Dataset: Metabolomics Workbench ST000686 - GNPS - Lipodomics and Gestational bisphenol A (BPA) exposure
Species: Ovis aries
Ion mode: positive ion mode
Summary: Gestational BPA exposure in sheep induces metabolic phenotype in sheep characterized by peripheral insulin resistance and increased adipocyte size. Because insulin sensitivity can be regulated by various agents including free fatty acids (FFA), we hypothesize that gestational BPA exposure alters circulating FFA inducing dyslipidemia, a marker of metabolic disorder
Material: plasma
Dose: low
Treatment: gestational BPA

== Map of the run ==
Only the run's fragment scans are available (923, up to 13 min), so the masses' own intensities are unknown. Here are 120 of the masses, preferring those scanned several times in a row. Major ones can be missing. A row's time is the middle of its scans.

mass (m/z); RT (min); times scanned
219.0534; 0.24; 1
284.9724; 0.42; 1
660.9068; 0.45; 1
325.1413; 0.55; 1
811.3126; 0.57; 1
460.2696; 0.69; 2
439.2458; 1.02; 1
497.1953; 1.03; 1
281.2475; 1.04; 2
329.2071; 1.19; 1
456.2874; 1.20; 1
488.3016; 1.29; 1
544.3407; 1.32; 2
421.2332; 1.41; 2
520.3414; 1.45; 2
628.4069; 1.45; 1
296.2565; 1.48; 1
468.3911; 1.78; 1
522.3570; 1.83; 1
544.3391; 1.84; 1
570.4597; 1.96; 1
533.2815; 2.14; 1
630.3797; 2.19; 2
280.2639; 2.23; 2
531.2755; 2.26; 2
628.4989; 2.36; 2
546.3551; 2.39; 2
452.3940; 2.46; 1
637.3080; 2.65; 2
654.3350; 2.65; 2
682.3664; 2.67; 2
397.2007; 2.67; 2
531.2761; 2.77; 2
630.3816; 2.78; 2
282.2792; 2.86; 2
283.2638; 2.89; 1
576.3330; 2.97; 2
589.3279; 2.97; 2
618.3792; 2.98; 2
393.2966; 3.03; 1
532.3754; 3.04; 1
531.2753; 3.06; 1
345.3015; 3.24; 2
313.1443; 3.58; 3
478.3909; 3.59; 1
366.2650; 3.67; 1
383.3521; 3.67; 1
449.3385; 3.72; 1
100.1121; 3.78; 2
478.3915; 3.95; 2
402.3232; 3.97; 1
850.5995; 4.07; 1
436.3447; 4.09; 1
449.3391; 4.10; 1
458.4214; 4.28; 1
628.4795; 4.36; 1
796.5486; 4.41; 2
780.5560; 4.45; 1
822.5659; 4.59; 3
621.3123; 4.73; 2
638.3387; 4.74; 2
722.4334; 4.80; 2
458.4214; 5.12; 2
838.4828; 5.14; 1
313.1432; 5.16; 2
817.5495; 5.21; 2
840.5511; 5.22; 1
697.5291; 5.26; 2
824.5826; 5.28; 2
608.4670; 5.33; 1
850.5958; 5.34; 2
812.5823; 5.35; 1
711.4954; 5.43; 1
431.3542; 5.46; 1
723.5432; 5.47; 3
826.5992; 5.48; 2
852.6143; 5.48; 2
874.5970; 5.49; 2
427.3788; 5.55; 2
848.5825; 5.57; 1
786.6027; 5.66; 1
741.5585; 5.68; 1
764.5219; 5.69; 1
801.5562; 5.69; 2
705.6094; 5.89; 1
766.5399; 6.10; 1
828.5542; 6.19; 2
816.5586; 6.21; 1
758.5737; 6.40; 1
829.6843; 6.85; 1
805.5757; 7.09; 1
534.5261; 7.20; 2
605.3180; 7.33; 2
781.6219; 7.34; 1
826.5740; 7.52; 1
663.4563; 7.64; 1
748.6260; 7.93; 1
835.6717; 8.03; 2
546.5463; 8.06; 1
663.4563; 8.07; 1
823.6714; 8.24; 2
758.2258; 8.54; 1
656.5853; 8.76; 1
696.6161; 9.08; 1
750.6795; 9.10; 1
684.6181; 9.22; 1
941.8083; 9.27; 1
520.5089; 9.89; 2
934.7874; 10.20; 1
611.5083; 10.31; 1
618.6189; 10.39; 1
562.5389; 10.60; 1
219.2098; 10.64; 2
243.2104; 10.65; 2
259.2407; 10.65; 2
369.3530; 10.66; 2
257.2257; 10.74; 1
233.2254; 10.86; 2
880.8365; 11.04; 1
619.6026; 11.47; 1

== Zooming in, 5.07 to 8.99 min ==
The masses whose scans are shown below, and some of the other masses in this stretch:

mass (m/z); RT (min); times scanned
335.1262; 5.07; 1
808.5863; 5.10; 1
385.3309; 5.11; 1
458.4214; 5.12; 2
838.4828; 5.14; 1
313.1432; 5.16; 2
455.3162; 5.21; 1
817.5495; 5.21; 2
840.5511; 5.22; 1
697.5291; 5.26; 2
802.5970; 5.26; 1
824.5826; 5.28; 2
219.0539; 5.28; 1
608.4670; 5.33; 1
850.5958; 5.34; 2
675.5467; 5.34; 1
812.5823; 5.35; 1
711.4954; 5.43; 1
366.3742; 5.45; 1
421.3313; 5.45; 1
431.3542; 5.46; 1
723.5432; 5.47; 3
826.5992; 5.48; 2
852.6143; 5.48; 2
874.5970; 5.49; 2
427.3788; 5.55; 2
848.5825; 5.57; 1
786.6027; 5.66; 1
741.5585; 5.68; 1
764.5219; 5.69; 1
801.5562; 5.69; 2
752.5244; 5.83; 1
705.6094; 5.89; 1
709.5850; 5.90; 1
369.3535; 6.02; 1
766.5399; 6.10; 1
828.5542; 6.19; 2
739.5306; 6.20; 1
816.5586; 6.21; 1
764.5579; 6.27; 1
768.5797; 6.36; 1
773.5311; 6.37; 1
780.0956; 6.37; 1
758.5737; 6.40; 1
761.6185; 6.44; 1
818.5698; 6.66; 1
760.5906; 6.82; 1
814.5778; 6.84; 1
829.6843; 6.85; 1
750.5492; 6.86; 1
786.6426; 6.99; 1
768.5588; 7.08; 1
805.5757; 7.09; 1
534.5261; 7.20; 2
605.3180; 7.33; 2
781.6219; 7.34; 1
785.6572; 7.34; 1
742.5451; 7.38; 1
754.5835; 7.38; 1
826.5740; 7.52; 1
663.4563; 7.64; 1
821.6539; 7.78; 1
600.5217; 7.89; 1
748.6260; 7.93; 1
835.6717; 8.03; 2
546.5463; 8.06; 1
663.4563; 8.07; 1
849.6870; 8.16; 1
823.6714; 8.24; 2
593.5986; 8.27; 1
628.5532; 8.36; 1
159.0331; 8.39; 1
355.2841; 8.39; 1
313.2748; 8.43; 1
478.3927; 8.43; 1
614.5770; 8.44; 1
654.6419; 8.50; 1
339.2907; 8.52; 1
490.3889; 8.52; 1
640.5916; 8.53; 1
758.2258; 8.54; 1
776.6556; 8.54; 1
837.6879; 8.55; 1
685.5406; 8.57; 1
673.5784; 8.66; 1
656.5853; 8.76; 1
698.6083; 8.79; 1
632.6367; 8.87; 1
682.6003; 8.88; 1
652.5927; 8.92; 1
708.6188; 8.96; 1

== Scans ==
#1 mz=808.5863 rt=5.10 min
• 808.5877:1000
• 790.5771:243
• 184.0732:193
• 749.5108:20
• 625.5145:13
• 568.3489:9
Ion C46H83NO8P+, likely [M+H]+ of C46H82NO8P; structure open. Estimated probability 0.93. Class: Glycerophospholipids.
Annotated peaks:
  808.5877 C46H83NO8P+ precursor
  790.5771 C46H81NO7P+ (loss of H2O)
  749.5108 C43H74O8P+ (loss of C3H9N)
  184.0732 C5H15NO4P+

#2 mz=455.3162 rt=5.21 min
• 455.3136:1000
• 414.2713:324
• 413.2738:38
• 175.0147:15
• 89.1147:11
Ion C27H44NaO4+, likely [M+Na]+ of C27H44O4; structure open. Another ion of the same compound would help confirm this. Estimated probability 0.79.

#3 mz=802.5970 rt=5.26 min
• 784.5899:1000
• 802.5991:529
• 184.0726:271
A weak lead: PC 36:2;O, C44H84NO9P, [M+H]+. Estimated probability 0.76.
Annotated peaks:
  802.5991 C44H85NO9P+ precursor
  784.5899 C44H83NO8P+ (loss of H2O)
  184.0726 C5H15NO4P+

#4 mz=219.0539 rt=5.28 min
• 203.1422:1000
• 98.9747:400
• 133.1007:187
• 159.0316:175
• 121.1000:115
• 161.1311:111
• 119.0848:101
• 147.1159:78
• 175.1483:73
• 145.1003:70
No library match. No confident formula. Neutral losses: C2H4O2 to 159.0316.

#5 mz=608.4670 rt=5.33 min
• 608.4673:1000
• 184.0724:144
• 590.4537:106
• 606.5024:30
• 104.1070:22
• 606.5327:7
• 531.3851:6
LPC 24:0, C32H66NO7P, [M+H]+; lysophosphatidylcholine by its class-specific fragments. Branching and the place of the chain on the backbone are not determined.
Annotated peaks:
  608.4673 C32H67NO7P+ precursor
  590.4537 C32H65NO6P+ (loss of H2O)
  184.0724 C5H15NO4P+
  104.1070 C5H14NO+

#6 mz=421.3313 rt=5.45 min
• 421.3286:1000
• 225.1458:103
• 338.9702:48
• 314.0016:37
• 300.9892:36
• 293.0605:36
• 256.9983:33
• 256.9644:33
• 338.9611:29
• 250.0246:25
Composition C24H46NaO4+; not identified further. Another ion of the same compound would help confirm this.

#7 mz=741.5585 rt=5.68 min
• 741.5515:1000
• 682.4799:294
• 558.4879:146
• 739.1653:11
Ion C39H79N2NaO7P+, likely [M+Na]+ of C39H79N2O7P; structure open. Estimated probability 0.87. Class: Sphingolipids.
Annotated peaks:
  741.5515 C39H79N2NaO7P+ precursor
  682.4799 C36H70NNaO7P+ (loss of C3H9N)

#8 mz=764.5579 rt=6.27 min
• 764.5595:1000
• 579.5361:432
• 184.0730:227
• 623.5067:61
Level 3: PC O-36:6 | C44H78NO7P | [M+H]+.
Annotated peaks:
  764.5595 C44H79NO7P+ precursor
  623.5067 C41H67O4+
  579.5361 C37H71O4+
  184.0730 C5H15NO4P+

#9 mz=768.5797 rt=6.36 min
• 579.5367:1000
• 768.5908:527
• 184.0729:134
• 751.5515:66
Ion C40H83NO10P+, likely [M+NH4]+ of C40H79O10P; structure open. Estimated probability 0.99. Class: Glycerophospholipids.
Annotated peaks:
  751.5515 C40H80O10P+ (loss of NH3)
  579.5367 C37H71O4+
  184.0729 C5H15NO4P+

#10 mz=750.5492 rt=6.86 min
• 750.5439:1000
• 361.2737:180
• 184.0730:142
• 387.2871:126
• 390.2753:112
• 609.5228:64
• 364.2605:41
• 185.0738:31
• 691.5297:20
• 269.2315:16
Composition C43H77NO7P+; not identified further. Estimated probability 0.95. Class: Glycerophospholipids.
Annotated peaks:
  750.5439 C43H77NO7P+ precursor
  609.5228 C41H69O3+
  387.2871 C25H39O3+
  361.2737 C23H37O3+
  184.0730 C5H15NO4P+

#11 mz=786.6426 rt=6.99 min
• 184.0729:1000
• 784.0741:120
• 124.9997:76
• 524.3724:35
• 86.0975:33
Composition C45H89NO7P+; not identified further. Estimated probability 0.91. Class: Glycerophospholipids.
Annotated peaks:
  184.0729 C5H15NO4P+
  124.9997 C2H6O4P+

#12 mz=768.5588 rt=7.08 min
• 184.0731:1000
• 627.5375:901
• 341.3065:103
Composition C43H79NO8P+; not identified further. Estimated probability 1.00. Class: Glycerophospholipids.
Annotated peaks:
  627.5375 C41H71O4+
  341.3065 C21H41O3+
  184.0731 C5H15NO4P+

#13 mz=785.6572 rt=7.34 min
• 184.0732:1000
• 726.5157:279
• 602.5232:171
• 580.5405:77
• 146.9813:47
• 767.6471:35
Lipid SM 40:2;O2 (C45H89N2O6P, [M+H]+); chains and positions are not fixed. Estimated probability 0.98.
Annotated peaks:
  602.5232 C35H73NO4P+
  184.0732 C5H15NO4P+

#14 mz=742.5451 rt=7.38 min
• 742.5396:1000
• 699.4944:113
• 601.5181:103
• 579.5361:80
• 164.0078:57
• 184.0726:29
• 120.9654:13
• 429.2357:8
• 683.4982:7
Composition C39H78NNaO8P+; not identified further. Estimated probability 0.99. Class: Glycerophospholipids.
Annotated peaks:
  742.5396 C39H78NNaO8P+ precursor
  699.4944 C37H73NaO8P+ (loss of C2H5N)
  601.5181 C37H70NaO4+
  429.2357 C20H39NaO6P+
  164.0078 C2H8NNaO4P+

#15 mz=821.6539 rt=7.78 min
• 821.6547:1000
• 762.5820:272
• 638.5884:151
Ion C46H91N2NaO6P+, likely [M+Na]+ of C46H91N2O6P; structure open. Estimated probability 0.98. Class: Sphingolipids.
Annotated peaks:
  821.6547 C46H91N2NaO6P+ precursor
  762.5820 C43H82NNaO6P+ (loss of C3H9N)

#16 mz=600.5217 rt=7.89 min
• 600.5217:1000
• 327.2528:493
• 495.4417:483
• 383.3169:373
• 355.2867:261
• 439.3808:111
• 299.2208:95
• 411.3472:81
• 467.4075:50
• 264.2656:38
triacylglycerol; TG 32:0; C35H66O6; [M+NH4]+. Only the total of carbons and double bonds is known.
Annotated peaks:
  600.5217 C35H70NO6+ precursor
  495.4417 C31H59O4+
  467.4075 C29H55O4+
  439.3808 C27H51O4+
  411.3472 C25H47O4+
  383.3169 C23H43O4+
  355.2867 C21H39O4+
  327.2528 C19H35O4+
  299.2208 C17H31O4+

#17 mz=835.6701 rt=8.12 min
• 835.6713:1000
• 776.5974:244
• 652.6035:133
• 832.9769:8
Lipid SM 42:2;O2 (C47H93N2O6P, [M+Na]+); chains and positions are not fixed. Estimated probability 0.95.
Annotated peaks:
  835.6713 C47H93N2NaO6P+ precursor
  776.5974 C44H84NNaO6P+ (loss of C3H9N)

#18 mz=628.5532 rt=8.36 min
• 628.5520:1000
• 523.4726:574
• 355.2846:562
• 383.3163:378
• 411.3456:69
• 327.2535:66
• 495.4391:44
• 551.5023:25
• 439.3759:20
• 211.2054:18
[M+NH4]+ of TG 34:0, C37H70O6 (rule-based lipid annotation).
Annotated peaks:
  628.5520 C37H74NO6+ precursor
  551.5023 C35H67O4+ (loss of C2H7NO2)
  523.4726 C33H63O4+
  495.4391 C31H59O4+
  411.3456 C25H47O4+
  383.3163 C23H43O4+
  355.2846 C21H39O4+
  327.2535 C19H35O4+

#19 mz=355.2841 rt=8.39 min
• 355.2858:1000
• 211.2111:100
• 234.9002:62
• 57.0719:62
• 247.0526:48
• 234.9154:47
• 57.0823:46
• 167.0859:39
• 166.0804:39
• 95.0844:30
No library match. No confident formula.

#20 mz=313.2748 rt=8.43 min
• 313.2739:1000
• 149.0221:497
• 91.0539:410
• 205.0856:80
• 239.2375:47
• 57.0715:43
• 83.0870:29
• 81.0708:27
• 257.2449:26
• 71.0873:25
Composition C19H37O3+; not identified further. Possibly formed in the source.

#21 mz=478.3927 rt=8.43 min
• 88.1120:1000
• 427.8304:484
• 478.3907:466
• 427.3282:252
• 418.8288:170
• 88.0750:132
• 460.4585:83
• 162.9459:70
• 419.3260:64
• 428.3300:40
Tentative composition C29H52NO4+. A better scan would help confirm this. Estimated probability 0.86.
Annotated peaks:
  478.3907 C29H52NO4+ precursor
  88.1120 C5H14N+
  88.0750 C4H10NO+

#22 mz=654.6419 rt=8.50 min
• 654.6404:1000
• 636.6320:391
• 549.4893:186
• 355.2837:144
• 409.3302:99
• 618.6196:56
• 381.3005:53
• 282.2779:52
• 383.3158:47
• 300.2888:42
A weak lead: Cer 41:0;O3, C41H83NO4, [M+H]+. Estimated probability 0.68.
Annotated peaks:
  654.6404 C41H84NO4+ precursor
  636.6320 C41H82NO3+ (loss of H2O)
  618.6196 C41H80NO2+ (loss of 2 H2O)
  355.2837 C21H39O4+
  300.2888 C18H38NO2+
  282.2779 C18H36NO+

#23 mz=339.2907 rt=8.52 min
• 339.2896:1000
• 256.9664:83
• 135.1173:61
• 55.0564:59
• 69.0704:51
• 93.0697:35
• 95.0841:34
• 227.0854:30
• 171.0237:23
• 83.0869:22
Ion C21H39O3+, likely [M+H]+ of C21H38O3; structure open.

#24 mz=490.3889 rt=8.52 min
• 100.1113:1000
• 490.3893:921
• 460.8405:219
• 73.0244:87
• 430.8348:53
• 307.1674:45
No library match. Candidate ion formulas, none certain: C30H52NO4+, score 0.18. Low-mass fragments fit 100.1113 C6H14N+.

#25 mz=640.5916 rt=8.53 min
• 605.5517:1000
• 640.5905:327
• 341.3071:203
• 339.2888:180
Composition C39H78NO5+; not identified further. Estimated probability 1.00. Class: Glycerolipids.
Annotated peaks:
  640.5905 C39H78NO5+ precursor
  605.5517 C39H73O4+ (loss of H2O + NH3)
  339.2888 C21H39O3+

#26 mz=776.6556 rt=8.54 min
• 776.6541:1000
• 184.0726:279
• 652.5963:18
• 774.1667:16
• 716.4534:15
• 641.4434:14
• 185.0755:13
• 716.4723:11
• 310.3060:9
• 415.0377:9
[M+H]+ of PC O-36:0, C44H90NO7P (rule-based lipid annotation). Only the total of carbons and double bonds is known.
Annotated peaks:
  776.6541 C44H91NO7P+ precursor
  184.0726 C5H15NO4P+

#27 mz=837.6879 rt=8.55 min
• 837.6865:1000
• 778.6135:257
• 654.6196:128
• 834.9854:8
Probably SM 42:1;O2, C47H95N2O6P, as [M+Na]+. Estimated probability 0.84.
Annotated peaks:
  837.6865 C47H95N2NaO6P+ precursor
  778.6135 C44H86NNaO6P+ (loss of C3H9N)

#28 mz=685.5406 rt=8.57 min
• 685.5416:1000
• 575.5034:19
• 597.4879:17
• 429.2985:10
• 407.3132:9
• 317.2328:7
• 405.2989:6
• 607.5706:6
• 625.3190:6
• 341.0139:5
Tentative composition C41H74NaO6+.
Annotated peaks:
  685.5416 C41H74NaO6+ precursor
  429.2985 C25H42NaO4+
  317.2328 C17H33O5+

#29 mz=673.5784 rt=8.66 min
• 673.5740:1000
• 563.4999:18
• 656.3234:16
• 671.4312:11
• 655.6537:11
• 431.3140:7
Composition C41H78NaO5+; not identified further. Another ion of the same compound would help confirm this.

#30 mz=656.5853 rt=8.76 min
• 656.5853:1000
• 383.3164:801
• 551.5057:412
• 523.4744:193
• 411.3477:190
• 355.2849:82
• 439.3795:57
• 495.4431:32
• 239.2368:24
Composition C39H78NO6+; not identified further. Estimated probability 0.99. Class: Glycerolipids.
Annotated peaks:
  656.5853 C39H78NO6+ precursor
  439.3795 C27H51O4+
  411.3477 C25H47O4+
  383.3164 C23H43O4+
  355.2849 C21H39O4+

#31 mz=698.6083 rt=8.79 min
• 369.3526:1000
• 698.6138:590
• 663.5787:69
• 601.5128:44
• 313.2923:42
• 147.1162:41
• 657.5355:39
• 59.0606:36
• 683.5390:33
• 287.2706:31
Ion C45H80NO4+, likely [M+NH4]+ of C45H76O4; structure open. Estimated probability 0.89. Class: Steroids and steroid derivatives.
Annotated peaks:
  698.6138 C45H80NO4+ precursor
  369.3526 C27H45+
  147.1162 C11H15+

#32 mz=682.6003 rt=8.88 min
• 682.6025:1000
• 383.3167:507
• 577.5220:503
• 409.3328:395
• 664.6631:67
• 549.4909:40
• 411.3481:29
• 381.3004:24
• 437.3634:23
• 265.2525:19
Composition C41H80NO6+; not identified further. Estimated probability 1.00. Class: Glycerolipids.
Annotated peaks:
  682.6025 C41H80NO6+ precursor
  437.3634 C27H49O4+
  411.3481 C25H47O4+
  409.3328 C25H45O4+
  383.3167 C23H43O4+
  381.3004 C23H41O4+

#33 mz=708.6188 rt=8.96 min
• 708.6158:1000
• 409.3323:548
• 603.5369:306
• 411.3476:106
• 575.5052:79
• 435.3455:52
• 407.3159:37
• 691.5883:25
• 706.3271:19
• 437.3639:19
Composition C43H82NO6+; not identified further. Estimated probability 1.00. Class: Glycerolipids.
Annotated peaks:
  708.6158 C43H82NO6+ precursor
  691.5883 C43H79O6+ (loss of NH3)
  435.3455 C27H47O4+
  411.3476 C25H47O4+
  409.3323 C25H45O4+
  407.3159 C25H43O4+

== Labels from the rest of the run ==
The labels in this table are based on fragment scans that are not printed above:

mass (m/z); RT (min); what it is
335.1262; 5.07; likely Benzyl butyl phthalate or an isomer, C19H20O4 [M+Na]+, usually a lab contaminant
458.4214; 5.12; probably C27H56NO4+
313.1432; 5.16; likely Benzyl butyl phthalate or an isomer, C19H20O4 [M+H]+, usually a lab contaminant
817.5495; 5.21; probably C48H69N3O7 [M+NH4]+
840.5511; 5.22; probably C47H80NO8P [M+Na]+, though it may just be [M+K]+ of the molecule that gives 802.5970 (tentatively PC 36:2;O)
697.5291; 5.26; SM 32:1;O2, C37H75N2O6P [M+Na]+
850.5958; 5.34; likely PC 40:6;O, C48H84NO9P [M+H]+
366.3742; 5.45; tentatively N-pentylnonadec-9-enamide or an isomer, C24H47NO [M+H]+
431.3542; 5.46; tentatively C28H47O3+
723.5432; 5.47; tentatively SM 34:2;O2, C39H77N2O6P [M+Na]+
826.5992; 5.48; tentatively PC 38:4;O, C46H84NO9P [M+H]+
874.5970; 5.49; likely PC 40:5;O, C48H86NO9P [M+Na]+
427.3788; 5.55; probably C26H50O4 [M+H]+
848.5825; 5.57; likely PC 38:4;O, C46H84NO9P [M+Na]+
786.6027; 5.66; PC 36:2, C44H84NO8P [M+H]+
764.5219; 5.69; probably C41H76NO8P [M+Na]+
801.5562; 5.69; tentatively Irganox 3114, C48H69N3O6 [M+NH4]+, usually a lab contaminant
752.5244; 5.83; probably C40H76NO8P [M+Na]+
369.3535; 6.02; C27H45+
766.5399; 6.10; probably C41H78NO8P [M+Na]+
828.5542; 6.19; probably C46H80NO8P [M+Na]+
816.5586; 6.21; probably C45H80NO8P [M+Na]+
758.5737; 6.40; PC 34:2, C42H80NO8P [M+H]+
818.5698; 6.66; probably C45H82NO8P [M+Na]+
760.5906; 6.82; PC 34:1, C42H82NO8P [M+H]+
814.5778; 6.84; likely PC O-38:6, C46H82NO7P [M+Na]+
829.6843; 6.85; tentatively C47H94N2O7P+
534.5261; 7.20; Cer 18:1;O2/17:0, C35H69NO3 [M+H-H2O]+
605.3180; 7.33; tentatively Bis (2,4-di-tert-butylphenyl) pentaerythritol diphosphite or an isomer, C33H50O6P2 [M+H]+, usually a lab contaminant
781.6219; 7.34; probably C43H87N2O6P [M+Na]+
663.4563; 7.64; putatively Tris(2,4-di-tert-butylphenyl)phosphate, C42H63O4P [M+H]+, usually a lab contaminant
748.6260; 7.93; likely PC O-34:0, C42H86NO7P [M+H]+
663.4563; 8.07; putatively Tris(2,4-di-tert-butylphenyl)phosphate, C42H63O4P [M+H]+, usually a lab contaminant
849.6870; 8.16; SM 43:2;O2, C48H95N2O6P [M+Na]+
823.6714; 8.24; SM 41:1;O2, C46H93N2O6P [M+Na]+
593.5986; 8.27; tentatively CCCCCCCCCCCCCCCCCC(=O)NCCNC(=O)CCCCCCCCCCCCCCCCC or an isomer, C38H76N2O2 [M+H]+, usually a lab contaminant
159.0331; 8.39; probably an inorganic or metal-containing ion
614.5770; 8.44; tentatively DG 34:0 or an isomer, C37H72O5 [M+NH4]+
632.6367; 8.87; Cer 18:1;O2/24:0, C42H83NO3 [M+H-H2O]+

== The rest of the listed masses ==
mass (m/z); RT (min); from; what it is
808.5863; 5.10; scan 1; probably C46H82NO8P [M+H]+
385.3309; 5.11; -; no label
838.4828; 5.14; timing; probably [M+K]+ of the molecule that gives 817.5495 (C48H69N3O7)
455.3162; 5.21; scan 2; probably C27H44O4 [M+Na]+
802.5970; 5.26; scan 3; tentatively PC 36:2;O, C44H84NO9P [M+H]+
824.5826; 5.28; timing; probably [M+Na]+ of the molecule that gives 802.5970 (tentatively PC 36:2;O)
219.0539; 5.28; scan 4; no label
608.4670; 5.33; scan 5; LPC 24:0, C32H66NO7P [M+H]+
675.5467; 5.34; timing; probably [M+H]+ of the molecule that gives 697.5291 (SM 32:1;O2)
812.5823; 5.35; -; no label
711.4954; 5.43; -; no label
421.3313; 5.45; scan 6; probably C24H46NaO4+
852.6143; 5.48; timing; probably [M+H]+ of the molecule that gives 874.5970 (likely PC 40:5;O)
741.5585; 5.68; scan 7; probably C39H79N2O7P [M+Na]+
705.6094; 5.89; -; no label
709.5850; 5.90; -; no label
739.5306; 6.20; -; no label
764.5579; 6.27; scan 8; PC O-36:6, C44H78NO7P [M+H]+
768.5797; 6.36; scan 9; probably C40H79O10P [M+NH4]+
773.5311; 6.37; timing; probably [M+Na]+ of the molecule that gives 768.5797 (C40H79O10P)
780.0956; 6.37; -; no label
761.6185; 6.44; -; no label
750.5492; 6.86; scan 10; C43H77NO7P+
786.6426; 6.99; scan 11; C45H89NO7P+
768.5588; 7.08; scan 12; C43H79NO8P+
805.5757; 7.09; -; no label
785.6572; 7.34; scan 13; SM 40:2;O2, C45H89N2O6P [M+H]+
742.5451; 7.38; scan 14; C39H78NNaO8P+
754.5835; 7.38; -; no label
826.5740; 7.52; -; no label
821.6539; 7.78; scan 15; probably C46H91N2O6P [M+Na]+
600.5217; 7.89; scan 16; TG 32:0, C35H66O6 [M+NH4]+
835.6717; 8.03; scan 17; SM 42:2;O2, C47H93N2O6P [M+Na]+
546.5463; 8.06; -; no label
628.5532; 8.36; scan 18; TG 34:0, C37H70O6 [M+NH4]+
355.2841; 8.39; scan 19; no label
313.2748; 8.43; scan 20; probably C19H37O3+
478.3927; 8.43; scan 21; tentatively C29H52NO4+
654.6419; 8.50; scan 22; tentatively Cer 41:0;O3, C41H83NO4 [M+H]+
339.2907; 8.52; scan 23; probably C21H38O3 [M+H]+
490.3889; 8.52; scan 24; no label
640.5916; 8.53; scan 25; C39H78NO5+
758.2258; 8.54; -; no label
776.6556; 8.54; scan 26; PC O-36:0, C44H90NO7P [M+H]+
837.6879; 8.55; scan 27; likely SM 42:1;O2, C47H95N2O6P [M+Na]+
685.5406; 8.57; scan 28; tentatively C41H74NaO6+
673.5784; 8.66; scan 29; probably C41H78NaO5+
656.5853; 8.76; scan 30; C39H78NO6+
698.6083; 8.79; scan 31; probably C45H76O4 [M+NH4]+
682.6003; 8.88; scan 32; C41H80NO6+
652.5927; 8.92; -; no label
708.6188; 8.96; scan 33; C43H82NO6+

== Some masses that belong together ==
- At 5.21 min, 2 masses probably come from one molecule, C48H69N3O7: 817.5495 [M+NH4]+ and 838.4828 [M+K]+.
- At 5.26 min, 2 masses probably come from one molecule, SM 32:1;O2 (C37H75N2O6P): 697.5291 [M+Na]+ and 675.5467 [M+H]+.
- At 5.26 min, 2 masses probably come from one molecule, tentatively PC 36:2;O (C44H84NO9P): 802.5970 [M+H]+ and 824.5826 [M+Na]+.
- At 5.49 min, 2 masses probably come from one molecule, likely PC 40:5;O (C48H86NO9P): 874.5970 [M+Na]+ and 852.6143 [M+H]+.
- At 6.36 min, 2 masses probably come from one molecule, C40H79O10P: 768.5797 [M+NH4]+ and 773.5311 [M+Na]+.